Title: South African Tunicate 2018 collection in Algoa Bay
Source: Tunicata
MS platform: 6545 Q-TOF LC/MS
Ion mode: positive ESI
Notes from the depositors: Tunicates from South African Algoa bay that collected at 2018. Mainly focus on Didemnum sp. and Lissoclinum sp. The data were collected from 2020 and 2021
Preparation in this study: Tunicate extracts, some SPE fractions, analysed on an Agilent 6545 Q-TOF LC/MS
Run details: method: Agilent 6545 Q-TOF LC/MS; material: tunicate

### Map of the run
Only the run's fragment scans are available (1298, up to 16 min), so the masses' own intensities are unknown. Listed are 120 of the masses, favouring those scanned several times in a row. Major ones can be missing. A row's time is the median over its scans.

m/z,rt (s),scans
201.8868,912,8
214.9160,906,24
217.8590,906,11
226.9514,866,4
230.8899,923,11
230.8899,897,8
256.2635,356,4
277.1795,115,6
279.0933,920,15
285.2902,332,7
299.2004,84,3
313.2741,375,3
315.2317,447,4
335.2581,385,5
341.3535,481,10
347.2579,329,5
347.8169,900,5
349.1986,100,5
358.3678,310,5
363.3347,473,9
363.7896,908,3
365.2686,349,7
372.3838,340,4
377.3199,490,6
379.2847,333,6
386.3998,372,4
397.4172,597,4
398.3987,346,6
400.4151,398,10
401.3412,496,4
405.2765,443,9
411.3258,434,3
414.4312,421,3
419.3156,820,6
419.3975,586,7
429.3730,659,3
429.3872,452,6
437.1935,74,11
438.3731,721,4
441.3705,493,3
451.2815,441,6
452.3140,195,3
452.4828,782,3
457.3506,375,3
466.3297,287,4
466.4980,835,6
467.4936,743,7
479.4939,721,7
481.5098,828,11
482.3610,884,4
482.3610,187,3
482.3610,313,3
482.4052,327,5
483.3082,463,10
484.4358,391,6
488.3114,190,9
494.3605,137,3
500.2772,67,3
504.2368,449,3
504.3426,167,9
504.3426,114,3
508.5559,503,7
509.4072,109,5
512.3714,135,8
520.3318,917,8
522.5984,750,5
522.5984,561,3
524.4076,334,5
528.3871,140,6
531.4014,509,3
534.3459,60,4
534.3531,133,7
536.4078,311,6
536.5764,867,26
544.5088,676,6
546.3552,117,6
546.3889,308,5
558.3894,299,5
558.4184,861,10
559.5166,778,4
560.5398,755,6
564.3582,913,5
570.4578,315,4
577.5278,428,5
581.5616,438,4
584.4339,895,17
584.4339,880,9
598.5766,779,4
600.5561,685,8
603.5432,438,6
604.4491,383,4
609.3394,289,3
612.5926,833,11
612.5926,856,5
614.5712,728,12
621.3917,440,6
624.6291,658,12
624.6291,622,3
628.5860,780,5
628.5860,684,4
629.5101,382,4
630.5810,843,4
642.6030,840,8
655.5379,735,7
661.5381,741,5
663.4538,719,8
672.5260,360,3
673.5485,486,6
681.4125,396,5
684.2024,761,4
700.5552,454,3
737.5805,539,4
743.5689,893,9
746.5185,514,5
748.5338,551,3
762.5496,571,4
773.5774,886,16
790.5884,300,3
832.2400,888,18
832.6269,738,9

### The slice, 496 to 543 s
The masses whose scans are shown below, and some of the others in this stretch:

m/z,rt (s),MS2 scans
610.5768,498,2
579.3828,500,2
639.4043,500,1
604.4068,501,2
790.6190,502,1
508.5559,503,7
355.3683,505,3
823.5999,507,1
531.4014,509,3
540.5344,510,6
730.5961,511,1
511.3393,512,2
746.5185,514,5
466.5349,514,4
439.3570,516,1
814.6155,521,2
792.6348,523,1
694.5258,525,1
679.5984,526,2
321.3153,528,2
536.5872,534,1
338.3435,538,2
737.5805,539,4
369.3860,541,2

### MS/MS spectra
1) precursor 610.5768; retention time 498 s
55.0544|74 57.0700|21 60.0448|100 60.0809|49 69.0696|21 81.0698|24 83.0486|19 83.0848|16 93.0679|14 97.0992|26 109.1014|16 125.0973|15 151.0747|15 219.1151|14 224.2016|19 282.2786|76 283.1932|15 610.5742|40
Best ion formula, uncertain: C38H76NO4+. Confidence 0.58.
Assigned peaks: m/z 610.5742 C38H76NO4+ (precursor); m/z 282.2786 C18H36NO+; m/z 224.2016 C14H26NO+; m/z 151.0747 C9H11O2+; m/z 109.1014 C8H13+; m/z 83.0848 C6H11+; m/z 83.0486 C5H7O+; m/z 81.0698 C6H9+; m/z 69.0696 C5H9+; m/z 60.0809 C3H10N+; m/z 60.0448 C2H6NO+; m/z 57.0700 C4H9+; m/z 55.0544 C4H7+

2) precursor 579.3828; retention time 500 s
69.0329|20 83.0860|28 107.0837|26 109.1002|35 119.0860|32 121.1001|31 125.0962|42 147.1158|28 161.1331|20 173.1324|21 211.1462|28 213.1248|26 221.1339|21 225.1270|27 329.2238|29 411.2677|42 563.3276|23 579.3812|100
Best ion formula, uncertain: C40H51O3+. This ion alone may not settle the call. Confidence 0.60.
Assigned peaks: m/z 579.3812 C40H51O3+ (precursor); m/z 411.2677 C30H35O+; m/z 225.1270 C16H17O+; m/z 173.1324 C13H17+; m/z 161.1331 C12H17+; m/z 147.1158 C11H15+; m/z 125.0962 C8H13O+; m/z 121.1001 C9H13+; m/z 119.0860 C9H11+; m/z 109.1002 C8H13+; m/z 83.0860 C6H11+; m/z 69.0329 C4H5O+

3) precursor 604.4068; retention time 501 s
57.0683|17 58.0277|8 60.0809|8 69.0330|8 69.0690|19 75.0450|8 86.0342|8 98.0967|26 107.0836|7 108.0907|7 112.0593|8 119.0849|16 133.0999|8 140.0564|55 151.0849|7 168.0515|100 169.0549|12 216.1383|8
By mass alone: 119.0849 C9H11+, 98.0967 C6H12N+, 69.0690 C5H9+, 60.0809 C3H10N+.

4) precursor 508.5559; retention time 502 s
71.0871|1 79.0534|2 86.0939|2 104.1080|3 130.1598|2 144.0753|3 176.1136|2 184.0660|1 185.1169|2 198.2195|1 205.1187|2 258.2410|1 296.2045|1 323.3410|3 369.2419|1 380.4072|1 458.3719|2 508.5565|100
By mass alone: 130.1598 C8H20N+, 79.0534 C6H7+.

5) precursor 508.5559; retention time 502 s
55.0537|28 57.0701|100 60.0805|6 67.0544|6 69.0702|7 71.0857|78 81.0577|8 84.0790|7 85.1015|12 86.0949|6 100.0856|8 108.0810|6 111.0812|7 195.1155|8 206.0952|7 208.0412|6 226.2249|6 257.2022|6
By mass alone: 111.0812 C7H11O+, 108.0810 C7H10N+, 85.1015 C6H13+, 71.0857 C5H11+, 69.0702 C5H9+, 67.0544 C5H7+, 60.0805 C3H10N+, 57.0701 C4H9+, 55.0537 C4H7+. Formula candidates: C33H70N3+, score 0.15.

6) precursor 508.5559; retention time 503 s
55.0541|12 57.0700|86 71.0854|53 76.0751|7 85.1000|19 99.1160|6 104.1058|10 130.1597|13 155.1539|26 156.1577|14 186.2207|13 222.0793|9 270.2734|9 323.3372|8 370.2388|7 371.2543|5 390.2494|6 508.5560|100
By mass alone: 155.1539 C9H19N2+, 130.1597 C8H20N+, 99.1160 C7H15+, 76.0751 C3H10NO+, 71.0854 C5H11+, 57.0700 C4H9+, 55.0541 C4H7+. Formula candidates: C33H70N3+, score 0.12.

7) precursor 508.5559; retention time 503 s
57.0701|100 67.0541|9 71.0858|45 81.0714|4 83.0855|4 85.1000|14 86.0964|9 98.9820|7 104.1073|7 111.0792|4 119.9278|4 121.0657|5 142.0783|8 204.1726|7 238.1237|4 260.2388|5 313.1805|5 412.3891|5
By mass alone: 104.1073 C5H14NO+, 86.0964 C5H12N+, 71.0858 C5H11+, 67.0541 C5H7+, 57.0701 C4H9+.

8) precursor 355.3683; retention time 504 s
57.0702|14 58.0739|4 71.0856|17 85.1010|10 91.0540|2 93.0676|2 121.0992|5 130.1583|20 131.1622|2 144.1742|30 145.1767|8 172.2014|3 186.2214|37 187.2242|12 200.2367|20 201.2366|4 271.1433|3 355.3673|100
Likely formula C22H46N2O ([M+H]+, ion C22H47N2O+). Confidence 0.96.
Assigned peaks: m/z 355.3673 C22H47N2O+ (precursor); m/z 200.2367 C13H30N+; m/z 186.2214 C12H28N+; m/z 144.1742 C9H22N+; m/z 130.1583 C8H20N+; m/z 91.0540 C7H7+; m/z 85.1010 C6H13+; m/z 71.0856 C5H11+; m/z 57.0702 C4H9+

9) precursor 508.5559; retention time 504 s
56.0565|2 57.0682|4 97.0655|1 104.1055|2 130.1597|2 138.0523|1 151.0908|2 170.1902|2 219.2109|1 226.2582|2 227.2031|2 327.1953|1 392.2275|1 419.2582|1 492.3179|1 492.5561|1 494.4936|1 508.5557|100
By mass alone: 170.1902 C11H24N+, 130.1597 C8H20N+, 97.0655 C6H9O+.

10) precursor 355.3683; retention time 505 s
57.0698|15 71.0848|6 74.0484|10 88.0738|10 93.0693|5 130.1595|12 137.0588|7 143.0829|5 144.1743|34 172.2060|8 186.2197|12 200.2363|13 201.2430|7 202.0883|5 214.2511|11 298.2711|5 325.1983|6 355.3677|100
Best ion formula, uncertain: C22H47N2O+. Confidence 0.84.
Assigned peaks: m/z 355.3677 C22H47N2O+ (precursor); m/z 200.2363 C13H30N+; m/z 172.2060 C11H26N+; m/z 144.1743 C9H22N+; m/z 130.1595 C8H20N+; m/z 93.0693 C7H9+; m/z 71.0848 C5H11+; m/z 57.0698 C4H9+

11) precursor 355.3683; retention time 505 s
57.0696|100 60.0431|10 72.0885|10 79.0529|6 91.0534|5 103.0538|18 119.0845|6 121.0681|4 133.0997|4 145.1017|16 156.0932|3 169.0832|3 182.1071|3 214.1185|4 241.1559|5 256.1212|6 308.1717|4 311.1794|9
Likely formula C22H46N2O ([M+H]+, ion C22H47N2O+). This scan alone may not settle the call. Confidence 0.91.
Assigned peaks: m/z 119.0845 C9H11+; m/z 91.0534 C7H7+; m/z 57.0696 C4H9+

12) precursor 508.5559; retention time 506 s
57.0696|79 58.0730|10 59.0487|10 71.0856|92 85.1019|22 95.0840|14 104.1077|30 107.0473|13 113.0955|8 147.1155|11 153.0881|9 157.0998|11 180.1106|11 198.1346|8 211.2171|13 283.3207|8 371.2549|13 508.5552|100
By mass alone: 104.1077 C5H14NO+, 85.1019 C6H13+, 71.0856 C5H11+, 59.0487 C3H7O+, 57.0696 C4H9+.

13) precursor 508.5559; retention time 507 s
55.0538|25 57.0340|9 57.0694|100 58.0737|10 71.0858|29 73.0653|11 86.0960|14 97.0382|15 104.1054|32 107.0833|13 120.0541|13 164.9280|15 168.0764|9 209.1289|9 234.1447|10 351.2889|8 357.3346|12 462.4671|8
By mass alone: 168.0764 C7H10N3O2+, 86.0960 C5H12N+, 73.0653 C4H9O+, 71.0858 C5H11+, 57.0694 C4H9+, 57.0340 C3H5O+, 55.0538 C4H7+.

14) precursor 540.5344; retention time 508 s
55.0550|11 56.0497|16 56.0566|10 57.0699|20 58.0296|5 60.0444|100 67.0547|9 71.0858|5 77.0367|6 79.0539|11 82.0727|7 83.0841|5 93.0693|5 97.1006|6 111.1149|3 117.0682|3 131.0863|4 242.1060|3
Best ion formula, uncertain: C34H70NO3+. Confidence 0.63.
Assigned peaks: m/z 131.0863 C10H11+; m/z 97.1006 C7H13+; m/z 93.0693 C7H9+; m/z 79.0539 C6H7+; m/z 71.0858 C5H11+; m/z 67.0547 C5H7+; m/z 60.0444 C2H6NO+; m/z 58.0296 C2H4NO+; m/z 57.0699 C4H9+; m/z 56.0497 C3H6N+; m/z 55.0550 C4H7+

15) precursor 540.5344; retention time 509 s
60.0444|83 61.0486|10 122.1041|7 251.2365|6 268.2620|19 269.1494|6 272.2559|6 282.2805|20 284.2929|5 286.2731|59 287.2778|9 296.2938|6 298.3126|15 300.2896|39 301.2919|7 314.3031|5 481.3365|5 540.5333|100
Best ion formula, uncertain: C34H70NO3+. This scan alone may not settle the call. Confidence 0.82.
Assigned peaks: m/z 540.5333 C34H70NO3+ (precursor); m/z 300.2896 C18H38NO2+; m/z 296.2938 C19H38NO+; m/z 286.2731 C17H36NO2+; m/z 282.2805 C18H36NO+; m/z 268.2620 C17H34NO+; m/z 251.2365 C17H31O+; m/z 60.0444 C2H6NO+

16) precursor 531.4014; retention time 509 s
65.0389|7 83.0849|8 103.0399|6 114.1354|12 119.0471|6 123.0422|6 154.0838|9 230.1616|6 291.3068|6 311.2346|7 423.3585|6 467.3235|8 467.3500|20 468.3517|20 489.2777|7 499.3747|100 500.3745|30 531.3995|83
Mass differences fit CH4O to 499.3747. By mass alone: 83.0849 C6H11+, 65.0389 C5H5+.

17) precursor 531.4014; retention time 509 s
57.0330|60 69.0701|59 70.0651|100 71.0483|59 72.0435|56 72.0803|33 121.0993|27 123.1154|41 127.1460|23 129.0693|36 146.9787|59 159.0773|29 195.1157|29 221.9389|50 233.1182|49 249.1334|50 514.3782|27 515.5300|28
By mass alone: 129.0693 C10H9+, 72.0803 C4H10N+, 72.0435 C3H6NO+, 70.0651 C4H8N+, 69.0701 C5H9+, 57.0330 C3H5O+. Formula candidates: C28H55N2O7+, score 0.47.

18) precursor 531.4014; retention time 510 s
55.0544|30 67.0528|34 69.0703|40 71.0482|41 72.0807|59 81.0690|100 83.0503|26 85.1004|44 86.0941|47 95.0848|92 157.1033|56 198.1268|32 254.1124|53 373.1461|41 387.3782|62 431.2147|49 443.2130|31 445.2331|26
By mass alone: 95.0848 C7H11+, 85.1004 C6H13+, 81.0690 C6H9+, 72.0807 C4H10N+, 69.0703 C5H9+, 55.0544 C4H7+.

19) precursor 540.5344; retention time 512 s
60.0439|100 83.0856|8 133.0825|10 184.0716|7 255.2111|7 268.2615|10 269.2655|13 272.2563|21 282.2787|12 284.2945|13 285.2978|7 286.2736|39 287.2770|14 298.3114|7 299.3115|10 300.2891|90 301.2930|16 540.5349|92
Best ion formula, uncertain: C34H70NO3+. This scan alone may not settle the call. Confidence 0.82.
Assigned peaks: m/z 540.5349 C34H70NO3+ (precursor); m/z 300.2891 C18H38NO2+; m/z 298.3114 C19H40NO+; m/z 286.2736 C17H36NO2+; m/z 284.2945 C18H38NO+; m/z 282.2787 C18H36NO+; m/z 83.0856 C6H11+; m/z 60.0439 C2H6NO+

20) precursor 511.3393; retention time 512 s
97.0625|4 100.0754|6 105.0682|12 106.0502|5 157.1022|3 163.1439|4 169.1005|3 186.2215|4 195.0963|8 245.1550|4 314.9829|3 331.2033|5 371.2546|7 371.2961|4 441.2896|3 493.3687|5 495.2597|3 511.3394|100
Best ion formula, uncertain: C30H48NaO5+. This scan alone may not settle the call.

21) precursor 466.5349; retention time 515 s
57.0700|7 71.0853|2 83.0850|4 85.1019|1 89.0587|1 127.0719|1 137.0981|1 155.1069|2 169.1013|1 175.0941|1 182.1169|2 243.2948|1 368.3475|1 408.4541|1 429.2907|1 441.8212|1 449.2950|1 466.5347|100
The ion is C32H68N+. Confidence 0.93. Likely class: Organonitrogen compounds.
Assigned peaks: m/z 466.5347 C32H68N+ (precursor); m/z 408.4541 C28H58N+ (loss of C4H10); m/z 85.1019 C6H13+; m/z 83.0850 C6H11+; m/z 71.0853 C5H11+; m/z 57.0700 C4H9+

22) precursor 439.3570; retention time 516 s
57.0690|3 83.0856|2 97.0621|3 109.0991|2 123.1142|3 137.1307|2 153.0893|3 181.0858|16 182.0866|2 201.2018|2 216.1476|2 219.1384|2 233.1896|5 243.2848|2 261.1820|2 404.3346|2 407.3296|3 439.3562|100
Best ion formula, uncertain: C30H47O2+.

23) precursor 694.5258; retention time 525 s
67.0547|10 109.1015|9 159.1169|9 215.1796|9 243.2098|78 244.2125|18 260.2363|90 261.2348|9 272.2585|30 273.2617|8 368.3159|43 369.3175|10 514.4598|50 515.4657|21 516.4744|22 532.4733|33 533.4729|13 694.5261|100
Tentatively the lipid HexCer 34:3;O3 (C40H73NO9, [M+H-H2O]+). Confidence 0.87.
Assigned peaks: m/z 694.5261 C40H72NO8+ (precursor); m/z 533.4729 C38H61O+; m/z 532.4733 C34H62NO3+; m/z 514.4598 C34H60NO2+; m/z 368.3159 C22H42NO3+; m/z 272.2585 C16H34NO2+; m/z 260.2363 C18H30N+; m/z 243.2098 C18H27+; m/z 215.1796 C16H23+; m/z 159.1169 C12H15+; m/z 109.1015 C8H13+; m/z 67.0547 C5H7+

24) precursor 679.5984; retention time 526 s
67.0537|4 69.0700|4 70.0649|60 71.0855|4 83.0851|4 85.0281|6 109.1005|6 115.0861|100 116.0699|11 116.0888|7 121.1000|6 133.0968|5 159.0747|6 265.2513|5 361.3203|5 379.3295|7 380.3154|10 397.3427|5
Likely formula C41H78N2O5 ([M+H]+, ion C41H79N2O5+). Confidence 0.95. Likely class: Carboxylic acids and derivatives.
Candidates for C41H78N2O5 [M+H]+, with the chance of each: CCCCCCCCC=CCCCCCCCC(=O)OC(CCCCCCCCCCCCCCC)CC(=O)NC(CCCN)C(=O)O (in silico): 0.13; CCCCCCCCC=CCCCCCCCC(=O)OC(CCCCCCCCC)CCCCCCCC(=O)NC(CCCN)C(=O)O: 0.06; CCCCCCCCC=CCCCCCCCC(=O)OC(CCCCCC)CCCCCCCCCCC(=O)NC(CCCN)C(=O)O (in silico): 0.03; other: 0.78
Assigned peaks: m/z 397.3427 C23H45N2O3+; m/z 380.3154 C23H42NO3+; m/z 379.3295 C23H43N2O2+; m/z 361.3203 C23H41N2O+; m/z 265.2513 C18H33O+; m/z 133.0968 C5H13N2O2+; m/z 116.0699 C5H10NO2+; m/z 115.0861 C5H11N2O+; m/z 109.1005 C8H13+; m/z 85.0281 C4H5O2+; m/z 83.0851 C6H11+; m/z 71.0855 C5H11+; m/z 70.0649 C4H8N+; m/z 67.0537 C5H7+

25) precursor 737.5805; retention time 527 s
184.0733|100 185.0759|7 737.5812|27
Best ion formula, uncertain: C39H82N2O8P+. This scan alone may not settle the call. Confidence 0.76.
Assigned peaks: m/z 737.5812 C39H82N2O8P+ (precursor); m/z 184.0733 C5H15NO4P+

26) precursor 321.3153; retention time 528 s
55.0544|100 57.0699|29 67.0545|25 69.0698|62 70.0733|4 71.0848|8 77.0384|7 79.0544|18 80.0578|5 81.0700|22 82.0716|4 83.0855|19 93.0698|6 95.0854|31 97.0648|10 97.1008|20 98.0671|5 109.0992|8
Likely formula C22H42O2 ([M+H-H2O]+, ion C22H41O+). Confidence 0.82. Likely class: Fatty Acyls.
Assigned peaks: m/z 97.1008 C7H13+; m/z 97.0648 C6H9O+; m/z 95.0854 C7H11+; m/z 93.0698 C7H9+; m/z 83.0855 C6H11+; m/z 81.0700 C6H9+; m/z 79.0544 C6H7+; m/z 77.0384 C6H5+; m/z 71.0848 C5H11+; m/z 69.0698 C5H9+; m/z 67.0545 C5H7+; m/z 57.0699 C4H9+; m/z 55.0544 C4H7+

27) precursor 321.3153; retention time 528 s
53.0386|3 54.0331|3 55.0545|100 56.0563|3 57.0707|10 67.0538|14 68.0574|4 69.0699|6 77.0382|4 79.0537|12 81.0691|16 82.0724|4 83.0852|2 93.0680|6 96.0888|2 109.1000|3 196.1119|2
The ion is C22H41O+. Confidence 0.96.
Assigned peaks: m/z 81.0691 C6H9+; m/z 79.0537 C6H7+; m/z 69.0699 C5H9+; m/z 67.0538 C5H7+; m/z 57.0707 C4H9+; m/z 55.0545 C4H7+

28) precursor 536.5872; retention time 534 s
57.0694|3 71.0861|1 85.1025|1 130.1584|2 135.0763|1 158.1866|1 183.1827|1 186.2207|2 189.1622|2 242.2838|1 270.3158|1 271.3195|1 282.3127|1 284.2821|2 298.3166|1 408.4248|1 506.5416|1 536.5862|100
By mass alone: 130.1584 C8H20N+, 71.0861 C5H11+, 57.0694 C4H9+.

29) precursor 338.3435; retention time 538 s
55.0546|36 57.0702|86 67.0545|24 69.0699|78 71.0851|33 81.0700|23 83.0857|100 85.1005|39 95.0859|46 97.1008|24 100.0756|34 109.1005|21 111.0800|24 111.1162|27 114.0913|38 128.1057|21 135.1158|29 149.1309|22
C22H43NO, seen as [M+H]+: FA 22:1 amide. Double-bond position and branching are not determined.
Assigned peaks: m/z 135.1158 C10H15+; m/z 114.0913 C6H12NO+; m/z 111.1162 C8H15+; m/z 111.0800 C7H11O+; m/z 109.1005 C8H13+; m/z 100.0756 C5H10NO+; m/z 97.1008 C7H13+; m/z 95.0859 C7H11+; m/z 85.1005 C6H13+; m/z 83.0857 C6H11+; m/z 81.0700 C6H9+; m/z 71.0851 C5H11+; m/z 69.0699 C5H9+; m/z 67.0545 C5H7+; m/z 57.0702 C4H9+; m/z 55.0546 C4H7+

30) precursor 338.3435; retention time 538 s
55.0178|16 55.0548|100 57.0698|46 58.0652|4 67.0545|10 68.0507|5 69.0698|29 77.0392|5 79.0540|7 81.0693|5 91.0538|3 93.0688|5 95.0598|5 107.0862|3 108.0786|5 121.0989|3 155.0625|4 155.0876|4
The ion is C22H44NO+. Confidence 0.98.
Assigned peaks: m/z 81.0693 C6H9+; m/z 79.0540 C6H7+; m/z 77.0392 C6H5+; m/z 69.0698 C5H9+; m/z 67.0545 C5H7+; m/z 57.0698 C4H9+; m/z 55.0548 C4H7+; m/z 55.0178 C3H3O+

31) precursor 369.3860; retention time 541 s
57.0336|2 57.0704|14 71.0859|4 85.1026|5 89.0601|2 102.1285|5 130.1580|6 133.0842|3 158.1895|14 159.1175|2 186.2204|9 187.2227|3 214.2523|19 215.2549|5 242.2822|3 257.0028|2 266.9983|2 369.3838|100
Likely formula C23H48N2O ([M+H]+, ion C23H49N2O+). This scan alone may not settle the call. Confidence 0.70.
Assigned peaks: m/z 369.3838 C23H49N2O+ (precursor); m/z 214.2523 C14H32N+; m/z 158.1895 C10H24N+; m/z 130.1580 C8H20N+; m/z 102.1285 C6H16N+; m/z 71.0859 C5H11+; m/z 57.0704 C4H9+; m/z 57.0336 C3H5O+

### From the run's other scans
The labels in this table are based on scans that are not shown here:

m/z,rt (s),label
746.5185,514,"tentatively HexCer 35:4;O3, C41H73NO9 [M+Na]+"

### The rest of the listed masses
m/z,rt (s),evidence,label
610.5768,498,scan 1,tentatively C38H76NO4+
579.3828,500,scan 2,tentatively C40H51O3+
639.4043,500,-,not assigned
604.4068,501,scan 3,not assigned
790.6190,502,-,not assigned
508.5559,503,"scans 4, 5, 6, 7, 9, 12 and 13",not assigned
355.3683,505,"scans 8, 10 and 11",probably C22H46N2O [M+H]+
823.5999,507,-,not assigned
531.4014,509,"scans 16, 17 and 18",not assigned
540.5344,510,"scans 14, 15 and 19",tentatively C34H70NO3+
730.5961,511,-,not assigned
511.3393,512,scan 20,tentatively C30H48NaO5+
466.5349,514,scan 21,C32H68N+
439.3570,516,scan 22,tentatively C30H47O2+
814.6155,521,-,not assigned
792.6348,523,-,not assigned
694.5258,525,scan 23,"tentatively HexCer 34:3;O3, C40H73NO9 [M+H-H2O]+"
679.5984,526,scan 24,probably C41H78N2O5 [M+H]+
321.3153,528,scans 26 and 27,probably C22H42O2 [M+H-H2O]+
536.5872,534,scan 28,not assigned
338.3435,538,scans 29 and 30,"putatively FA 22:1 amide, C22H43NO [M+H]+, usually a lab contaminant"
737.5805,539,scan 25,tentatively C39H82N2O8P+
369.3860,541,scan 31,probably C23H48N2O [M+H]+